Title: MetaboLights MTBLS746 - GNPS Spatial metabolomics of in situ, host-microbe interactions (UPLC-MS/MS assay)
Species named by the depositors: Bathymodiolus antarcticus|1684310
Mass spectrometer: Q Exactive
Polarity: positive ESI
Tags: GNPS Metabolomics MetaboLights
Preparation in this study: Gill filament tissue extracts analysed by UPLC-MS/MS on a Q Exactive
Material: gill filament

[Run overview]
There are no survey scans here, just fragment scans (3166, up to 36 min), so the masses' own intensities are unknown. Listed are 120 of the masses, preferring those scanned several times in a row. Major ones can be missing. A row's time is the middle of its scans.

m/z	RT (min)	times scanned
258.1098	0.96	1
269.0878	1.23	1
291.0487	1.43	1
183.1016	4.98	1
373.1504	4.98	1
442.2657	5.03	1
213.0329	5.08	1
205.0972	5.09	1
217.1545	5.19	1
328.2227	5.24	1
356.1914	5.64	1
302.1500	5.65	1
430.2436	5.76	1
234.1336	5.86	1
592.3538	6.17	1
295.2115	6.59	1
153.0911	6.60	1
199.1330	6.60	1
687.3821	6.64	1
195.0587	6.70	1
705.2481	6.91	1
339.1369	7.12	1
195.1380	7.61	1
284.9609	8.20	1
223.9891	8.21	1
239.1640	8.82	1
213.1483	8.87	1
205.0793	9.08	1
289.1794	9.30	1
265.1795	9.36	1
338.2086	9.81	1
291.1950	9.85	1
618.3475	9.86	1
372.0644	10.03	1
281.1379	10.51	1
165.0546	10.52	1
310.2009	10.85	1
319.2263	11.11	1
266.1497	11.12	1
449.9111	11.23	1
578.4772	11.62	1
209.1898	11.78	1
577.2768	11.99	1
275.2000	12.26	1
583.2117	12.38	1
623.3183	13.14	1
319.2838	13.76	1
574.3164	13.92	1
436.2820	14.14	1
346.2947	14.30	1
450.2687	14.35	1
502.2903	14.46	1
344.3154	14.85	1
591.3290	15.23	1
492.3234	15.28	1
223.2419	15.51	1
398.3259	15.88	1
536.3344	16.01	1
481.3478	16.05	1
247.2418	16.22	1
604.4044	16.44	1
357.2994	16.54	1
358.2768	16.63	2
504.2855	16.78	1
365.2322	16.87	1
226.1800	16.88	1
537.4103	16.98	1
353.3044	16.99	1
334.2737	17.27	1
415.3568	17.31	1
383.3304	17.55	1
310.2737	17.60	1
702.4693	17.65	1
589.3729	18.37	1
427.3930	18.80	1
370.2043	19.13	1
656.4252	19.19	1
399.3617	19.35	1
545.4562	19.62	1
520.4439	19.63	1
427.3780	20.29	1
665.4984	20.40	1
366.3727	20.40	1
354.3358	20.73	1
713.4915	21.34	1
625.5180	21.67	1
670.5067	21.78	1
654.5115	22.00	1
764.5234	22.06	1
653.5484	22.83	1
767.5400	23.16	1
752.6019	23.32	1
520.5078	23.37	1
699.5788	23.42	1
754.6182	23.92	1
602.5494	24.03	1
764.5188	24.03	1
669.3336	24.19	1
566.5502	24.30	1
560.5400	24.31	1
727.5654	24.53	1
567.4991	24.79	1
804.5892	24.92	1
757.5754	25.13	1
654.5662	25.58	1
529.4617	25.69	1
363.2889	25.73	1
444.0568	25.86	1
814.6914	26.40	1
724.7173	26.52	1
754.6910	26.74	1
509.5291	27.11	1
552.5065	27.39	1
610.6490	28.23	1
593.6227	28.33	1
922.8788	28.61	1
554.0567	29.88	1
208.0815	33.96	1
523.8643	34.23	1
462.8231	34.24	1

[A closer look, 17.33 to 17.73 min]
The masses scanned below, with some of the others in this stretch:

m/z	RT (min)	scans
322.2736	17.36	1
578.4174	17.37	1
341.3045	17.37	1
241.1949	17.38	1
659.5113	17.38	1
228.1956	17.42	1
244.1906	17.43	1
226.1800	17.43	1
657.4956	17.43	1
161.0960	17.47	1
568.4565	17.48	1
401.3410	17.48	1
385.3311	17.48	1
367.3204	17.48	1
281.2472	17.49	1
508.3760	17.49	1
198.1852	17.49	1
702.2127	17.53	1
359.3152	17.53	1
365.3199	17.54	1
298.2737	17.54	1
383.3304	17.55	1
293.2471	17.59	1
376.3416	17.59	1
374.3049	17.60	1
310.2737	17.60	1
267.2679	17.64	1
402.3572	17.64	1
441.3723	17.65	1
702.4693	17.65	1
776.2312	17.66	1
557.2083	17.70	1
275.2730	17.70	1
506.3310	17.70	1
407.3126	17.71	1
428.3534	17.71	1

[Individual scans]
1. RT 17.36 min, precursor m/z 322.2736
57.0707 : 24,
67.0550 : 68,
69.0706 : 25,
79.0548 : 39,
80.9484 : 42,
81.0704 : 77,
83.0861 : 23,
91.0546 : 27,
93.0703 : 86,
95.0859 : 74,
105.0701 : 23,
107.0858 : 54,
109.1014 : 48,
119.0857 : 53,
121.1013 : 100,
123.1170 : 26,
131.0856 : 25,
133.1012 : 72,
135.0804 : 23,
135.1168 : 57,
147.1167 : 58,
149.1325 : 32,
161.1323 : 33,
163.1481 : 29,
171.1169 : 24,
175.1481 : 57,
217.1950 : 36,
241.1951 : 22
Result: Composition C20H36NO2+; not identified further. A better scan would help confirm this.
Peak assignments:
m/z 57.0707 C4H9+
m/z 67.0550 C5H7+
m/z 69.0706 C5H9+
m/z 79.0548 C6H7+
m/z 81.0704 C6H9+
m/z 83.0861 C6H11+
m/z 91.0546 C7H7+
m/z 93.0703 C7H9+
m/z 95.0859 C7H11+
m/z 105.0701 C8H9+
m/z 107.0858 C8H11+
m/z 109.1014 C8H13+
m/z 119.0857 C9H11+
m/z 121.1013 C9H13+
m/z 123.1170 C9H15+
m/z 131.0856 C10H11+
m/z 133.1012 C10H13+
m/z 135.0804 C9H11O+
m/z 135.1168 C10H15+
m/z 147.1167 C11H15+
m/z 149.1325 C11H17+
m/z 161.1323 C12H17+
m/z 163.1481 C12H19+
m/z 171.1169 C13H15+
m/z 175.1481 C13H19+
m/z 217.1950 C16H25+
m/z 241.1951 C18H25+

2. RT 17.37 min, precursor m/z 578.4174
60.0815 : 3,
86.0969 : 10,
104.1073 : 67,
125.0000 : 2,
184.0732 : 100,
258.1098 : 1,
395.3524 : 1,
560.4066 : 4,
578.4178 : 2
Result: lysophosphatidylcholine; LPC 22:1; C30H60NO7P; [M+H]+. The chain is known only by its carbons and double bonds.
Peak assignments:
m/z 86.0969 C5H12N+
m/z 104.1073 C5H14NO+
m/z 184.0732 C5H15NO4P+
m/z 578.4178 precursor

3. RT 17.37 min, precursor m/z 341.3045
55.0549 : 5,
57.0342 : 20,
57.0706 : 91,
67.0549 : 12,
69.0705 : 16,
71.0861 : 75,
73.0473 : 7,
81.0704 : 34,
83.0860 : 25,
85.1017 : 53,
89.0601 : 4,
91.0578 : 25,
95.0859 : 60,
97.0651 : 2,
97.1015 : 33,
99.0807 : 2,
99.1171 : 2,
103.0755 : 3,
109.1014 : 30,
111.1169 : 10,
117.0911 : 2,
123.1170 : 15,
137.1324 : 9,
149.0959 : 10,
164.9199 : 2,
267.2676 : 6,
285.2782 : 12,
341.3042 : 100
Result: Lipid MG 18:0 (C21H42O4, [M+H-H2O]+); chains and positions are not fixed.
Peak assignments:
m/z 55.0549 C4H7+
m/z 57.0342 C3H5O+
m/z 57.0706 C4H9+
m/z 67.0549 C5H7+
m/z 69.0705 C5H9+
m/z 71.0861 C5H11+
m/z 81.0704 C6H9+
m/z 83.0860 C6H11+
m/z 85.1017 C6H13+
m/z 95.0859 C7H11+
m/z 97.1015 C7H13+
m/z 109.1014 C8H13+
m/z 111.1169 C8H15+
m/z 123.1170 C9H15+
m/z 137.1324 C10H17+
m/z 149.0959 C10H13O+
m/z 341.3042 precursor

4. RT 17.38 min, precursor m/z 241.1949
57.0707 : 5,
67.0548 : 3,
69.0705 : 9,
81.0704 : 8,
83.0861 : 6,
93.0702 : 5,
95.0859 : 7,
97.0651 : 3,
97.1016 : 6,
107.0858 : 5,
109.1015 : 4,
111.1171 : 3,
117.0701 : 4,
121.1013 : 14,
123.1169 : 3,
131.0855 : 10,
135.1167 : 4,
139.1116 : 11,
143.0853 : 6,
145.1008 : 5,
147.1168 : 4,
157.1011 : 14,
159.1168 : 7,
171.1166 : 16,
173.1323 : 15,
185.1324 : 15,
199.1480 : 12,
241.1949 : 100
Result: Composition C18H25+; not identified further.
Peak assignments:
m/z 57.0707 C4H9+
m/z 67.0548 C5H7+
m/z 69.0705 C5H9+
m/z 81.0704 C6H9+
m/z 83.0861 C6H11+
m/z 93.0702 C7H9+
m/z 95.0859 C7H11+
m/z 97.1016 C7H13+
m/z 107.0858 C8H11+
m/z 109.1015 C8H13+
m/z 111.1171 C8H15+
m/z 117.0701 C9H9+
m/z 121.1013 C9H13+
m/z 123.1169 C9H15+
m/z 131.0855 C10H11+
m/z 135.1167 C10H15+
m/z 143.0853 C11H11+ (loss of C7H14)
m/z 145.1008 C11H13+ (loss of C7H12)
m/z 147.1168 C11H15+ (loss of C7H10)
m/z 157.1011 C12H13+ (loss of C6H12)
m/z 159.1168 C12H15+ (loss of C6H10)
m/z 171.1166 C13H15+ (loss of C5H10)
m/z 173.1323 C13H17+ (loss of C5H8)
m/z 185.1324 C14H17+ (loss of C4H8)
m/z 199.1480 C15H19+ (loss of C3H6)
m/z 241.1949 precursor

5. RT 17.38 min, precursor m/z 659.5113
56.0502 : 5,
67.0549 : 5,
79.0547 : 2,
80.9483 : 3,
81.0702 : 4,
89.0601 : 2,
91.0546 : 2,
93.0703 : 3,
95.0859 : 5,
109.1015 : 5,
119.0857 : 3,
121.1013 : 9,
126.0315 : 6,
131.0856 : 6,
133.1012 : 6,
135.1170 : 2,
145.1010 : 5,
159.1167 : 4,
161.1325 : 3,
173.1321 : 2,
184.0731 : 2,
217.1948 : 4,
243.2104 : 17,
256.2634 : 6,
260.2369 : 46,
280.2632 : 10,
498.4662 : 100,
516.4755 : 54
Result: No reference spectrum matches. No formula scored well. By mass alone: 133.1012 C10H13+, 131.0856 C10H11+, 121.1013 C9H13+, 95.0859 C7H11+.

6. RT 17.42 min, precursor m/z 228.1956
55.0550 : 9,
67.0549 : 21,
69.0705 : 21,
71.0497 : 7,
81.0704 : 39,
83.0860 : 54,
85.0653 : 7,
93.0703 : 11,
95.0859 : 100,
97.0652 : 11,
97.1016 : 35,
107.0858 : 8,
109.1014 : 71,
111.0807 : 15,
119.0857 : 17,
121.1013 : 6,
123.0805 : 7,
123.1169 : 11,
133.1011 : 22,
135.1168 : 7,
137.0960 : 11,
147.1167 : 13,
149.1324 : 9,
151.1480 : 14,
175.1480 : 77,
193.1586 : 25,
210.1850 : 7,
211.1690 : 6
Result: Composition C13H26NO2+; not identified further. Likely class: Fatty Acyls.
Peak assignments:
m/z 55.0550 C4H7+
m/z 67.0549 C5H7+
m/z 69.0705 C5H9+
m/z 71.0497 C4H7O+
m/z 81.0704 C6H9+
m/z 83.0860 C6H11+
m/z 85.0653 C5H9O+
m/z 93.0703 C7H9+
m/z 95.0859 C7H11+
m/z 97.0652 C6H9O+
m/z 97.1016 C7H13+
m/z 107.0858 C8H11+
m/z 109.1014 C8H13+
m/z 111.0807 C7H11O+
m/z 119.0857 C9H11+
m/z 121.1013 C9H13+
m/z 123.0805 C8H11O+
m/z 123.1169 C9H15+
m/z 133.1011 C10H13+
m/z 135.1168 C10H15+
m/z 147.1167 C11H15+
m/z 149.1324 C11H17+
m/z 151.1480 C11H19+ (loss of C2H7NO2)
m/z 175.1480 C13H19+ (loss of 2 H2O + NH3)
m/z 193.1586 C13H21O+ (loss of H2O + NH3)
m/z 210.1850 C13H24NO+ (loss of H2O)
m/z 211.1690 C13H23O2+ (loss of NH3)

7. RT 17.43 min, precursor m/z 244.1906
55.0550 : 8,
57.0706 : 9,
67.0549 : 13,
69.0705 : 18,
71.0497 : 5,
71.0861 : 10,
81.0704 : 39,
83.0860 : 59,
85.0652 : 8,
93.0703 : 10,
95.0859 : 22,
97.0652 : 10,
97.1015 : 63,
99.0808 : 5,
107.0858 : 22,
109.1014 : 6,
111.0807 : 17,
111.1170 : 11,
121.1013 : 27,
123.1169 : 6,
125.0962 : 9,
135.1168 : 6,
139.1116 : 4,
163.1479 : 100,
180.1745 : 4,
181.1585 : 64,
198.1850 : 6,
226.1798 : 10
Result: Composition C13H26NO3+; not identified further.
Peak assignments:
m/z 55.0550 C4H7+
m/z 57.0706 C4H9+
m/z 67.0549 C5H7+
m/z 69.0705 C5H9+
m/z 71.0497 C4H7O+
m/z 71.0861 C5H11+
m/z 81.0704 C6H9+
m/z 83.0860 C6H11+
m/z 85.0652 C5H9O+
m/z 93.0703 C7H9+
m/z 95.0859 C7H11+
m/z 97.0652 C6H9O+
m/z 97.1015 C7H13+
m/z 99.0808 C6H11O+
m/z 107.0858 C8H11+
m/z 109.1014 C8H13+
m/z 111.0807 C7H11O+
m/z 111.1170 C8H15+
m/z 121.1013 C9H13+
m/z 123.1169 C9H15+
m/z 125.0962 C8H13O+
m/z 135.1168 C10H15+
m/z 139.1116 C9H15O+
m/z 163.1479 C12H19+
m/z 180.1745 C12H22N+ (loss of CH2O2 + H2O)
m/z 181.1585 C12H21O+ (loss of CH5NO2)
m/z 198.1850 C12H24NO+ (loss of CH2O2)
m/z 226.1798 C13H24NO2+ (loss of H2O)

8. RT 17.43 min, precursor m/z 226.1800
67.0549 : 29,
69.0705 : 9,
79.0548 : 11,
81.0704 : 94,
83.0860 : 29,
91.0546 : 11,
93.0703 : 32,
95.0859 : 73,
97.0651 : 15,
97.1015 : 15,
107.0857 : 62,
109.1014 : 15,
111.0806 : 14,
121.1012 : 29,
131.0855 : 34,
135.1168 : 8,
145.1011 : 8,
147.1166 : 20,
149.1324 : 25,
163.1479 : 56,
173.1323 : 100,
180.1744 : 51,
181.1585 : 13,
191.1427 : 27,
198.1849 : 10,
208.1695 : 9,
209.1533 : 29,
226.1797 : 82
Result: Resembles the [M+H-H2O]+ spectrum of Brassylic acid (O=C(O)CCCCCCCCCCCC(=O)O, m/z 227.1642); the precursor differs by +HN -O. Ion formula C13H24NO2+. Likely change: O replaced by NH (such as acid to amide). Treat the relationship as a lead only.
Peak assignments:
m/z 79.0548 C6H7+
m/z 81.0704 C6H9+
m/z 83.0860 C6H11+
m/z 91.0546 C7H7+
m/z 93.0703 C7H9+
m/z 95.0859 C7H11+
m/z 97.0651 C6H9O+
m/z 97.1015 C7H13+
m/z 107.0857 C8H11+
m/z 109.1014 C8H13+
m/z 111.0806 C7H11O+
m/z 121.1012 C9H13+
m/z 131.0855 C10H11+
m/z 135.1168 C10H15+ (loss of C3H9NO2)
m/z 145.1011 C11H13+
m/z 147.1166 C11H15+
m/z 149.1324 C11H17+ (loss of C2H7NO2)
m/z 163.1479 C12H19+ (loss of CH5NO2)
m/z 173.1323 C13H17+ (loss of 2 H2O + NH3)
m/z 180.1744 C12H22N+ (loss of CH2O2)
m/z 181.1585 C12H21O+ (loss of CH3NO)
m/z 191.1427 C13H19O+ (loss of H2O + NH3)
m/z 208.1695 C13H22NO+ (loss of H2O)
m/z 209.1533 C13H21O2+ (loss of NH3)
m/z 226.1797 precursor

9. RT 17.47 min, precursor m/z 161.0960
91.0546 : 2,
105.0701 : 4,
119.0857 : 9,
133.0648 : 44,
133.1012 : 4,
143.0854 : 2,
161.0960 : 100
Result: Composition C11H13O+; not identified further.
Peak assignments:
m/z 91.0546 C7H7+ (loss of C4H6O)
m/z 105.0701 C8H9+ (loss of C3H4O)
m/z 119.0857 C9H11+ (loss of C2H2O)
m/z 133.0648 C9H9O+ (loss of C2H4)
m/z 133.1012 C10H13+ (loss of CO)
m/z 143.0854 C11H11+ (loss of H2O)
m/z 161.0960 precursor

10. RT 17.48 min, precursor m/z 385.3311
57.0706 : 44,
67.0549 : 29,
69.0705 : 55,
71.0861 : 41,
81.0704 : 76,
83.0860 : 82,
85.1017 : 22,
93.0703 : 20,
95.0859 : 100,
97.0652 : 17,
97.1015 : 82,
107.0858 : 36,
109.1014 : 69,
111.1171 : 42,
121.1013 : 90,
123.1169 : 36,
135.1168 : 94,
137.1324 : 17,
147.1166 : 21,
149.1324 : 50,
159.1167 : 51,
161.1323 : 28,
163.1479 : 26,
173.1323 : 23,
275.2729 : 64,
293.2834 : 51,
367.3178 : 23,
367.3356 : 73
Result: Likely formula C23H44O4 ([M+H]+, ion C23H45O4+).
Peak assignments:
m/z 57.0706 C4H9+
m/z 67.0549 C5H7+
m/z 69.0705 C5H9+
m/z 71.0861 C5H11+
m/z 81.0704 C6H9+
m/z 83.0860 C6H11+
m/z 85.1017 C6H13+
m/z 93.0703 C7H9+
m/z 95.0859 C7H11+
m/z 97.0652 C6H9O+
m/z 97.1015 C7H13+
m/z 107.0858 C8H11+
m/z 109.1014 C8H13+
m/z 111.1171 C8H15+
m/z 121.1013 C9H13+
m/z 123.1169 C9H15+
m/z 135.1168 C10H15+
m/z 137.1324 C10H17+
m/z 147.1166 C11H15+
m/z 149.1324 C11H17+
m/z 159.1167 C12H15+
m/z 161.1323 C12H17+
m/z 163.1479 C12H19+
m/z 173.1323 C13H17+

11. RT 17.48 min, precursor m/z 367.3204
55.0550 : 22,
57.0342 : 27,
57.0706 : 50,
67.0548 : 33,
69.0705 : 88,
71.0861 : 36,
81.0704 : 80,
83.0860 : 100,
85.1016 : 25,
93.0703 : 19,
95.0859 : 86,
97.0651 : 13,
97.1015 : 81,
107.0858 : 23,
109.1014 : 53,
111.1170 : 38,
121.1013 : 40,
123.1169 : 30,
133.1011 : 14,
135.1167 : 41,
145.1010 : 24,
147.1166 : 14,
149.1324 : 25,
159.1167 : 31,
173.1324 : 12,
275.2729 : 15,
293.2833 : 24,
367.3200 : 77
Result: Elutes with scan 10, and together they fit one molecule, C23H44O4, as [M+H]+ there and [M+H-H2O]+ here. So this ion is probably C23H43O3+.
Peak assignments:
m/z 55.0550 C4H7+
m/z 57.0342 C3H5O+
m/z 57.0706 C4H9+
m/z 67.0548 C5H7+
m/z 69.0705 C5H9+
m/z 71.0861 C5H11+
m/z 81.0704 C6H9+
m/z 83.0860 C6H11+
m/z 85.1016 C6H13+
m/z 93.0703 C7H9+
m/z 95.0859 C7H11+
m/z 97.0651 C6H9O+
m/z 97.1015 C7H13+
m/z 107.0858 C8H11+
m/z 109.1014 C8H13+
m/z 111.1170 C8H15+
m/z 121.1013 C9H13+
m/z 123.1169 C9H15+
m/z 133.1011 C10H13+
m/z 135.1167 C10H15+
m/z 145.1010 C11H13+
m/z 147.1166 C11H15+
m/z 149.1324 C11H17+
m/z 159.1167 C12H15+
m/z 173.1324 C13H17+
m/z 367.3200 precursor

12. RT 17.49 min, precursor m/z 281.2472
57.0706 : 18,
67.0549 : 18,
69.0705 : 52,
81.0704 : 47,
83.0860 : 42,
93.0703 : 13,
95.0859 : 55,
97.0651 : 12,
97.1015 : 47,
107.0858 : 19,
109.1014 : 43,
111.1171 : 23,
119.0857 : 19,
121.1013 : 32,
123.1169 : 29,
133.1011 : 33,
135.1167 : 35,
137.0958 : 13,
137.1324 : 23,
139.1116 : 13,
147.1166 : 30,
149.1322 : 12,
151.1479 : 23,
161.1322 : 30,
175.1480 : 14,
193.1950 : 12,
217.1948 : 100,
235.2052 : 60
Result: Likely formula C18H32O2 ([M+H]+, ion C18H33O2+). Likely class: Fatty Acyls.
Peak assignments:
m/z 57.0706 C4H9+
m/z 67.0549 C5H7+
m/z 69.0705 C5H9+
m/z 81.0704 C6H9+
m/z 83.0860 C6H11+
m/z 93.0703 C7H9+
m/z 95.0859 C7H11+
m/z 97.0651 C6H9O+
m/z 97.1015 C7H13+
m/z 107.0858 C8H11+
m/z 109.1014 C8H13+
m/z 111.1171 C8H15+
m/z 119.0857 C9H11+
m/z 121.1013 C9H13+
m/z 123.1169 C9H15+
m/z 133.1011 C10H13+
m/z 135.1167 C10H15+
m/z 137.0958 C9H13O+
m/z 137.1324 C10H17+
m/z 139.1116 C9H15O+
m/z 147.1166 C11H15+
m/z 149.1322 C11H17+
m/z 151.1479 C11H19+
m/z 193.1950 C14H25+ (loss of C4H8O2)
m/z 217.1948 C16H25+
m/z 235.2052 C16H27O+ (loss of C2H6O)

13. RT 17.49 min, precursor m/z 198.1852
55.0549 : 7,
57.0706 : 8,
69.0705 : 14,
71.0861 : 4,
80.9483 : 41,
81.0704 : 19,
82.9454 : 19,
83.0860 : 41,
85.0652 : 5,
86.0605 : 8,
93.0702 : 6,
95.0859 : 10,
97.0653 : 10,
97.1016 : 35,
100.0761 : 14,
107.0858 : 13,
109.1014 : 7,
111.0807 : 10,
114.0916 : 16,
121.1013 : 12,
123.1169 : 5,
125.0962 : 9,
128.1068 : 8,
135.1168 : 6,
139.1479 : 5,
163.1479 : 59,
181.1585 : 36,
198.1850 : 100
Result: Composition C12H24NO+; not identified further.
Peak assignments:
m/z 55.0549 C4H7+
m/z 57.0706 C4H9+
m/z 69.0705 C5H9+
m/z 71.0861 C5H11+
m/z 81.0704 C6H9+
m/z 83.0860 C6H11+
m/z 85.0652 C5H9O+
m/z 86.0605 C4H8NO+
m/z 93.0702 C7H9+
m/z 95.0859 C7H11+
m/z 97.0653 C6H9O+
m/z 97.1016 C7H13+
m/z 100.0761 C5H10NO+ (loss of C7H14)
m/z 107.0858 C8H11+
m/z 109.1014 C8H13+ (loss of C4H11NO)
m/z 111.0807 C7H11O+ (loss of C5H13N)
m/z 114.0916 C6H12NO+ (loss of C6H12)
m/z 121.1013 C9H13+
m/z 123.1169 C9H15+ (loss of C3H9NO)
m/z 125.0962 C8H13O+ (loss of C4H11N)
m/z 128.1068 C7H14NO+ (loss of C5H10)
m/z 135.1168 C10H15+
m/z 139.1479 C10H19+ (loss of C2H5NO)
m/z 163.1479 C12H19+ (loss of H2O + NH3)
m/z 181.1585 C12H21O+ (loss of NH3)
m/z 198.1850 precursor

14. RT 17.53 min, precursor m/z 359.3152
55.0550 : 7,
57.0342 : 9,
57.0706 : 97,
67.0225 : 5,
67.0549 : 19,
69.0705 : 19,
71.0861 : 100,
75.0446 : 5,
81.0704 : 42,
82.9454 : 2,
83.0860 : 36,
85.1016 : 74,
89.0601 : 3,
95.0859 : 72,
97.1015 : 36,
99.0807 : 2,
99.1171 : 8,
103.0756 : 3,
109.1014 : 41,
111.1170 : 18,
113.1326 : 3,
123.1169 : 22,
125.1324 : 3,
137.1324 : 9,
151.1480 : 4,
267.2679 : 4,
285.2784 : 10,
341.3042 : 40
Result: Lipid MG 18:0 (C21H42O4, [M+H]+), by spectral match. Compound class: monoacylglycerol.
Peak assignments:
m/z 55.0550 C4H7+
m/z 57.0342 C3H5O+
m/z 57.0706 C4H9+
m/z 67.0549 C5H7+
m/z 69.0705 C5H9+
m/z 71.0861 C5H11+
m/z 75.0446 C3H7O2+
m/z 81.0704 C6H9+
m/z 83.0860 C6H11+
m/z 85.1016 C6H13+
m/z 95.0859 C7H11+
m/z 97.1015 C7H13+
m/z 99.0807 C6H11O+
m/z 99.1171 C7H15+
m/z 103.0756 C5H11O2+
m/z 109.1014 C8H13+
m/z 111.1170 C8H15+
m/z 113.1326 C8H17+
m/z 123.1169 C9H15+
m/z 137.1324 C10H17+
m/z 151.1480 C11H19+

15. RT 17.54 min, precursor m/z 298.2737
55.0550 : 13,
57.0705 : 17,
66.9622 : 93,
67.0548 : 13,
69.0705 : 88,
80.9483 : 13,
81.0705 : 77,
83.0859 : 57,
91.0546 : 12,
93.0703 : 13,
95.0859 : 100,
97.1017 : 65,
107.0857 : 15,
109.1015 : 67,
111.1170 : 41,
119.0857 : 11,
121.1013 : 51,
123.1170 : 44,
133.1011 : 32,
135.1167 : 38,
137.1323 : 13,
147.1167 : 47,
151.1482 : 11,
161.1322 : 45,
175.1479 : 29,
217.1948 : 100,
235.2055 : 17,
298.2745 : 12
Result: Elutes with scan 12, and the two masses fit one molecule, C18H32O2, as [M+H]+ there and [M+NH4]+ here. That would make the ion C18H36NO2+.
Peak assignments:
m/z 55.0550 C4H7+
m/z 57.0705 C4H9+
m/z 67.0548 C5H7+
m/z 69.0705 C5H9+
m/z 81.0705 C6H9+
m/z 83.0859 C6H11+
m/z 91.0546 C7H7+
m/z 93.0703 C7H9+
m/z 95.0859 C7H11+
m/z 97.1017 C7H13+
m/z 107.0857 C8H11+
m/z 109.1015 C8H13+
m/z 111.1170 C8H15+
m/z 119.0857 C9H11+
m/z 121.1013 C9H13+
m/z 123.1170 C9H15+
m/z 133.1011 C10H13+
m/z 135.1167 C10H15+
m/z 137.1323 C10H17+
m/z 147.1167 C11H15+
m/z 151.1482 C11H19+
m/z 161.1322 C12H17+
m/z 217.1948 C16H25+
m/z 235.2055 C16H27O+
m/z 298.2745 precursor

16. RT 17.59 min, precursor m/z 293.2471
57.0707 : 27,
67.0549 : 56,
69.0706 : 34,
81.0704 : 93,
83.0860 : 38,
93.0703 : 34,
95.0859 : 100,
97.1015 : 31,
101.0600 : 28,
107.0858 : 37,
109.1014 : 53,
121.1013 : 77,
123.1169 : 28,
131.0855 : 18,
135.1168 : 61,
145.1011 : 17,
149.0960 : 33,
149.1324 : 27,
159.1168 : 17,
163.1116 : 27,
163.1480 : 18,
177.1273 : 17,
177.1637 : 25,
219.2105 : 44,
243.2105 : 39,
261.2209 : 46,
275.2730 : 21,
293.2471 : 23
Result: A weak lead: FA 18:3 methyl ester, C19H32O2, [M+H]+.
Peak assignments:
m/z 57.0707 C4H9+
m/z 67.0549 C5H7+
m/z 69.0706 C5H9+
m/z 81.0704 C6H9+
m/z 83.0860 C6H11+
m/z 93.0703 C7H9+
m/z 95.0859 C7H11+
m/z 97.1015 C7H13+
m/z 101.0600 C5H9O2+
m/z 107.0858 C8H11+
m/z 109.1014 C8H13+
m/z 121.1013 C9H13+
m/z 123.1169 C9H15+
m/z 131.0855 C10H11+
m/z 135.1168 C10H15+
m/z 145.1011 C11H13+
m/z 149.0960 C10H13O+
m/z 149.1324 C11H17+
m/z 159.1168 C12H15+
m/z 163.1116 C11H15O+
m/z 163.1480 C12H19+
m/z 177.1273 C12H17O+
m/z 177.1637 C13H21+
m/z 219.2105 C16H27+ (loss of C3H6O2)
m/z 243.2105 C18H27+
m/z 261.2209 C18H29O+ (loss of CH4O)
m/z 293.2471 precursor

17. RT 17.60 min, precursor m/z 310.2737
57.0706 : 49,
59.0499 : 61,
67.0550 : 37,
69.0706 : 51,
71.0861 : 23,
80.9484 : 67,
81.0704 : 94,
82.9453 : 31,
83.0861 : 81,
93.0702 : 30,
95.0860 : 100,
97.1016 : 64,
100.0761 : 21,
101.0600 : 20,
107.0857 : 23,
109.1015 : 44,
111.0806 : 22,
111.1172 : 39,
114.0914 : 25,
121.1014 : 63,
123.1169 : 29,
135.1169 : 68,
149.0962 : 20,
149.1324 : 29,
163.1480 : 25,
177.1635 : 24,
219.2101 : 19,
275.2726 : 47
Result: Appears at about the same time as scan 16, and together they fit one molecule, C19H32O2, as [M+H]+ there and [M+NH4]+ here. The ion is then C19H36NO2+.
Peak assignments:
m/z 57.0706 C4H9+
m/z 59.0499 C3H7O+
m/z 67.0550 C5H7+
m/z 69.0706 C5H9+
m/z 71.0861 C5H11+
m/z 81.0704 C6H9+
m/z 83.0861 C6H11+
m/z 93.0702 C7H9+
m/z 95.0860 C7H11+
m/z 97.1016 C7H13+
m/z 101.0600 C5H9O2+
m/z 107.0857 C8H11+
m/z 109.1015 C8H13+
m/z 111.0806 C7H11O+
m/z 111.1172 C8H15+
m/z 121.1014 C9H13+
m/z 123.1169 C9H15+
m/z 135.1169 C10H15+
m/z 149.0962 C10H13O+
m/z 149.1324 C11H17+
m/z 163.1480 C12H19+
m/z 177.1635 C13H21+

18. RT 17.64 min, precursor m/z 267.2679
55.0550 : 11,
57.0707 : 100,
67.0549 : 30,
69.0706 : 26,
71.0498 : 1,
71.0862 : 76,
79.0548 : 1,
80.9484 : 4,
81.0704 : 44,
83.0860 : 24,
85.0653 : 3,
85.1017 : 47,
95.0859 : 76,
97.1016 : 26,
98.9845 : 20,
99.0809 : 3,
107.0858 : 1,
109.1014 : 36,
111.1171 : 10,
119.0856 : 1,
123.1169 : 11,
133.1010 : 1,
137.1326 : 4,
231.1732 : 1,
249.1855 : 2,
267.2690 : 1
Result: Composition C18H35O+; not identified further. Likely class: Fatty Acyls.
Peak assignments:
m/z 55.0550 C4H7+
m/z 57.0707 C4H9+
m/z 67.0549 C5H7+
m/z 69.0706 C5H9+
m/z 71.0862 C5H11+
m/z 81.0704 C6H9+
m/z 83.0860 C6H11+
m/z 85.1017 C6H13+
m/z 95.0859 C7H11+
m/z 97.1016 C7H13+
m/z 109.1014 C8H13+
m/z 111.1171 C8H15+
m/z 123.1169 C9H15+
m/z 267.2690 precursor

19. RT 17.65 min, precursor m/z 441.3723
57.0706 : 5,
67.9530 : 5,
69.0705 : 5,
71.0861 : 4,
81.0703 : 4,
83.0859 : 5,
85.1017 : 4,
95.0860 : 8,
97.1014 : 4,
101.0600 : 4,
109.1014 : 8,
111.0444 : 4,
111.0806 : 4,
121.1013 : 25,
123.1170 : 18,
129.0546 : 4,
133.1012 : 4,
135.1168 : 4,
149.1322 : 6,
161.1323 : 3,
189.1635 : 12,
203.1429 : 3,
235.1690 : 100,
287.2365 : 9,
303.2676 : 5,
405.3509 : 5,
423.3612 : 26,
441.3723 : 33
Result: Likely formula C30H48O2 ([M+H]+, ion C30H49O2+). Likely class: Prenol lipids.
Candidates for C30H48O2 [M+H]+, with the chance of each:
11-oxo-alpha-amyrin, CC1CCC2(C)CCC3(C)C(=CC(=O)C4C5(C)CCC(O)C(C)(C)C5CCC43C)C2C1C, p=0.25
11-oxo-beta-amyrin, CC1(C)CCC2(C)CCC3(C)C(=CC(=O)C4C5(C)CCC(O)C(C)(C)C5CCC43C)C2C1, p=0.11
friedelane-3,7-dione, CC1C(=O)CCC2C1(C)CC(=O)C1C2(C)CCC2(C)C3CC(C)(C)CCC3(C)CCC12C, p=0.04
none of these, p=0.60
Peak assignments:
m/z 57.0706 C4H9+
m/z 69.0705 C5H9+
m/z 81.0703 C6H9+
m/z 83.0859 C6H11+
m/z 95.0860 C7H11+
m/z 109.1014 C8H13+
m/z 121.1013 C9H13+
m/z 123.1170 C9H15+
m/z 149.1322 C11H17+
m/z 189.1635 C14H21+
m/z 235.1690 C15H23O2+
m/z 441.3723 precursor

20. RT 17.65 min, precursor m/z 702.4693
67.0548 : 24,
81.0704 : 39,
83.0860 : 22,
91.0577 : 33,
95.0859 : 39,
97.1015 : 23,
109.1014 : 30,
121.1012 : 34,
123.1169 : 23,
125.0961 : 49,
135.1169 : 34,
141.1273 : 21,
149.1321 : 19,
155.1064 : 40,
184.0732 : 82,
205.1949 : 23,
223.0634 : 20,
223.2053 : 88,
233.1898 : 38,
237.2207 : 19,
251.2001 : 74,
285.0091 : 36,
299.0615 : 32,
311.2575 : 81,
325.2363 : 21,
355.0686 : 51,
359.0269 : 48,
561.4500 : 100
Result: Tentative composition C37H69NO9P+. Likely class: Glycerophospholipids.
Peak assignments:
m/z 67.0548 C5H7+
m/z 81.0704 C6H9+
m/z 83.0860 C6H11+
m/z 95.0859 C7H11+
m/z 97.1015 C7H13+
m/z 109.1014 C8H13+
m/z 121.1012 C9H13+
m/z 123.1169 C9H15+
m/z 125.0961 C8H13O+
m/z 135.1169 C10H15+
m/z 141.1273 C9H17O+
m/z 149.1321 C11H17+
m/z 155.1064 C9H15O2+
m/z 184.0732 C5H15NO4P+
m/z 205.1949 C15H25+
m/z 223.0634 C14H9NO2+•
m/z 223.2053 C15H27O+
m/z 233.1898 C16H25O+
m/z 251.2001 C16H27O2+

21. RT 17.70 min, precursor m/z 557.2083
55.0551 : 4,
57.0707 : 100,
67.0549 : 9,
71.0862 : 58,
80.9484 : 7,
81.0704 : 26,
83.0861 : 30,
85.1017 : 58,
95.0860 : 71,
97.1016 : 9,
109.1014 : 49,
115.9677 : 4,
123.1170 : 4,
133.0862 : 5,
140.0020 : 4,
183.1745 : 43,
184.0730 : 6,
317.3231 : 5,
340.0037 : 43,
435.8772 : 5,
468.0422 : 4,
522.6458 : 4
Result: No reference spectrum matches. No formula scored well. By mass alone: 109.1014 C8H13+, 97.1016 C7H13+, 95.0860 C7H11+, 85.1017 C6H13+, 83.0861 C6H11+, 81.0704 C6H9+, 71.0862 C5H11+.

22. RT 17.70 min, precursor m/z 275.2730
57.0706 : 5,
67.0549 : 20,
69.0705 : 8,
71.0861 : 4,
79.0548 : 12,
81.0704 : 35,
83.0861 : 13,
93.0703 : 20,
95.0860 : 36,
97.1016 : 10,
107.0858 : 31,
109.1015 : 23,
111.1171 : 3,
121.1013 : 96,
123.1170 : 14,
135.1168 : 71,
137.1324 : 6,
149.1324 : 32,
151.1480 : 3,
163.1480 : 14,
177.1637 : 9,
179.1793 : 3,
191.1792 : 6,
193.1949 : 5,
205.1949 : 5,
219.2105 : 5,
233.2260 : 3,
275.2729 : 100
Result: Composition C20H35+; not identified further.
Peak assignments:
m/z 57.0706 C4H9+
m/z 67.0549 C5H7+
m/z 69.0705 C5H9+
m/z 71.0861 C5H11+
m/z 79.0548 C6H7+
m/z 81.0704 C6H9+
m/z 83.0861 C6H11+
m/z 93.0703 C7H9+
m/z 95.0860 C7H11+
m/z 97.1016 C7H13+
m/z 107.0858 C8H11+
m/z 109.1015 C8H13+
m/z 121.1013 C9H13+
m/z 123.1170 C9H15+
m/z 135.1168 C10H15+
m/z 137.1324 C10H17+
m/z 149.1324 C11H17+
m/z 163.1480 C12H19+
m/z 177.1637 C13H21+ (loss of C7H14)
m/z 191.1792 C14H23+ (loss of C6H12)
m/z 193.1949 C14H25+ (loss of C6H10)
m/z 205.1949 C15H25+ (loss of C5H10)
m/z 219.2105 C16H27+ (loss of C4H8)
m/z 275.2729 precursor

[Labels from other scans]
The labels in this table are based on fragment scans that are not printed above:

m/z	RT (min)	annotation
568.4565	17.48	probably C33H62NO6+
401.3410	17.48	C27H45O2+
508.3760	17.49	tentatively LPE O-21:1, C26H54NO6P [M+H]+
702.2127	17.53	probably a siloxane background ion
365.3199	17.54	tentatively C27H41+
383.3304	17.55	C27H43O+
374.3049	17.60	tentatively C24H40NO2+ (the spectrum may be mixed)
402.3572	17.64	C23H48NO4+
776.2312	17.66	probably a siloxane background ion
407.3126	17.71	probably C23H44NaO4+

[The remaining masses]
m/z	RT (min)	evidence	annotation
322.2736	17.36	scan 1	probably C20H36NO2+
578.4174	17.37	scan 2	LPC 22:1, C30H60NO7P [M+H]+
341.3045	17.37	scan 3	MG 18:0, C21H42O4 [M+H-H2O]+
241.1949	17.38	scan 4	C18H25+
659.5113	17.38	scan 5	unknown
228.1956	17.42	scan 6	C13H26NO2+
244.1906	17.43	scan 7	C13H26NO3+
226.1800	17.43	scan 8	C13H24NO2+
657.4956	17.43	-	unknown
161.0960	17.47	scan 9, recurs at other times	C11H13O+ (perhaps background, or a peak's tail)
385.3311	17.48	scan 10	probably C23H44O4 [M+H]+
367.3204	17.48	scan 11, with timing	probably [M+H-H2O]+ of the molecule that gives 385.3311 (C23H44O4)
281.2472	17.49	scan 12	probably C18H32O2 [M+H]+
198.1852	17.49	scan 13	C12H24NO+
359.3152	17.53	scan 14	putatively MG 18:0, C21H42O4 [M+H]+
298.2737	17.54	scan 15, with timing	probably [M+NH4]+ of the molecule that gives 281.2472 (C18H32O2)
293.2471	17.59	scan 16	tentatively FA 18:3 methyl ester, C19H32O2 [M+H]+
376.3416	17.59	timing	probably [M+NH4]+ of the molecule that gives 359.3152 (putatively MG 18:0)
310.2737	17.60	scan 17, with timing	probably [M+NH4]+ of the molecule that gives 293.2471 (tentatively FA 18:3 methyl ester)
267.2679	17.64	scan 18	C18H35O+
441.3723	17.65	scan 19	probably C30H48O2 [M+H]+
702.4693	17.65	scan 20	tentatively C37H69NO9P+
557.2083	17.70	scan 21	unknown
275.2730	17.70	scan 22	C20H35+
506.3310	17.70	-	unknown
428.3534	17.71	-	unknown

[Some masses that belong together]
- At 17.48 min, 2 masses probably come from one molecule, C23H44O4: 385.3311 [M+H]+ and 367.3204 [M+H-H2O]+.
- At 17.49 min, 2 masses probably come from one molecule, C18H32O2: 281.2472 [M+H]+ and 298.2737 [M+NH4]+.
- At 17.53 min, 2 masses probably come from one molecule, putatively MG 18:0 (C21H42O4): 359.3152 [M+H]+ and 376.3416 [M+NH4]+.
- At 17.59 min, 2 masses probably come from one molecule, tentatively FA 18:3 methyl ester (C19H32O2): 293.2471 [M+H]+ and 310.2737 [M+NH4]+.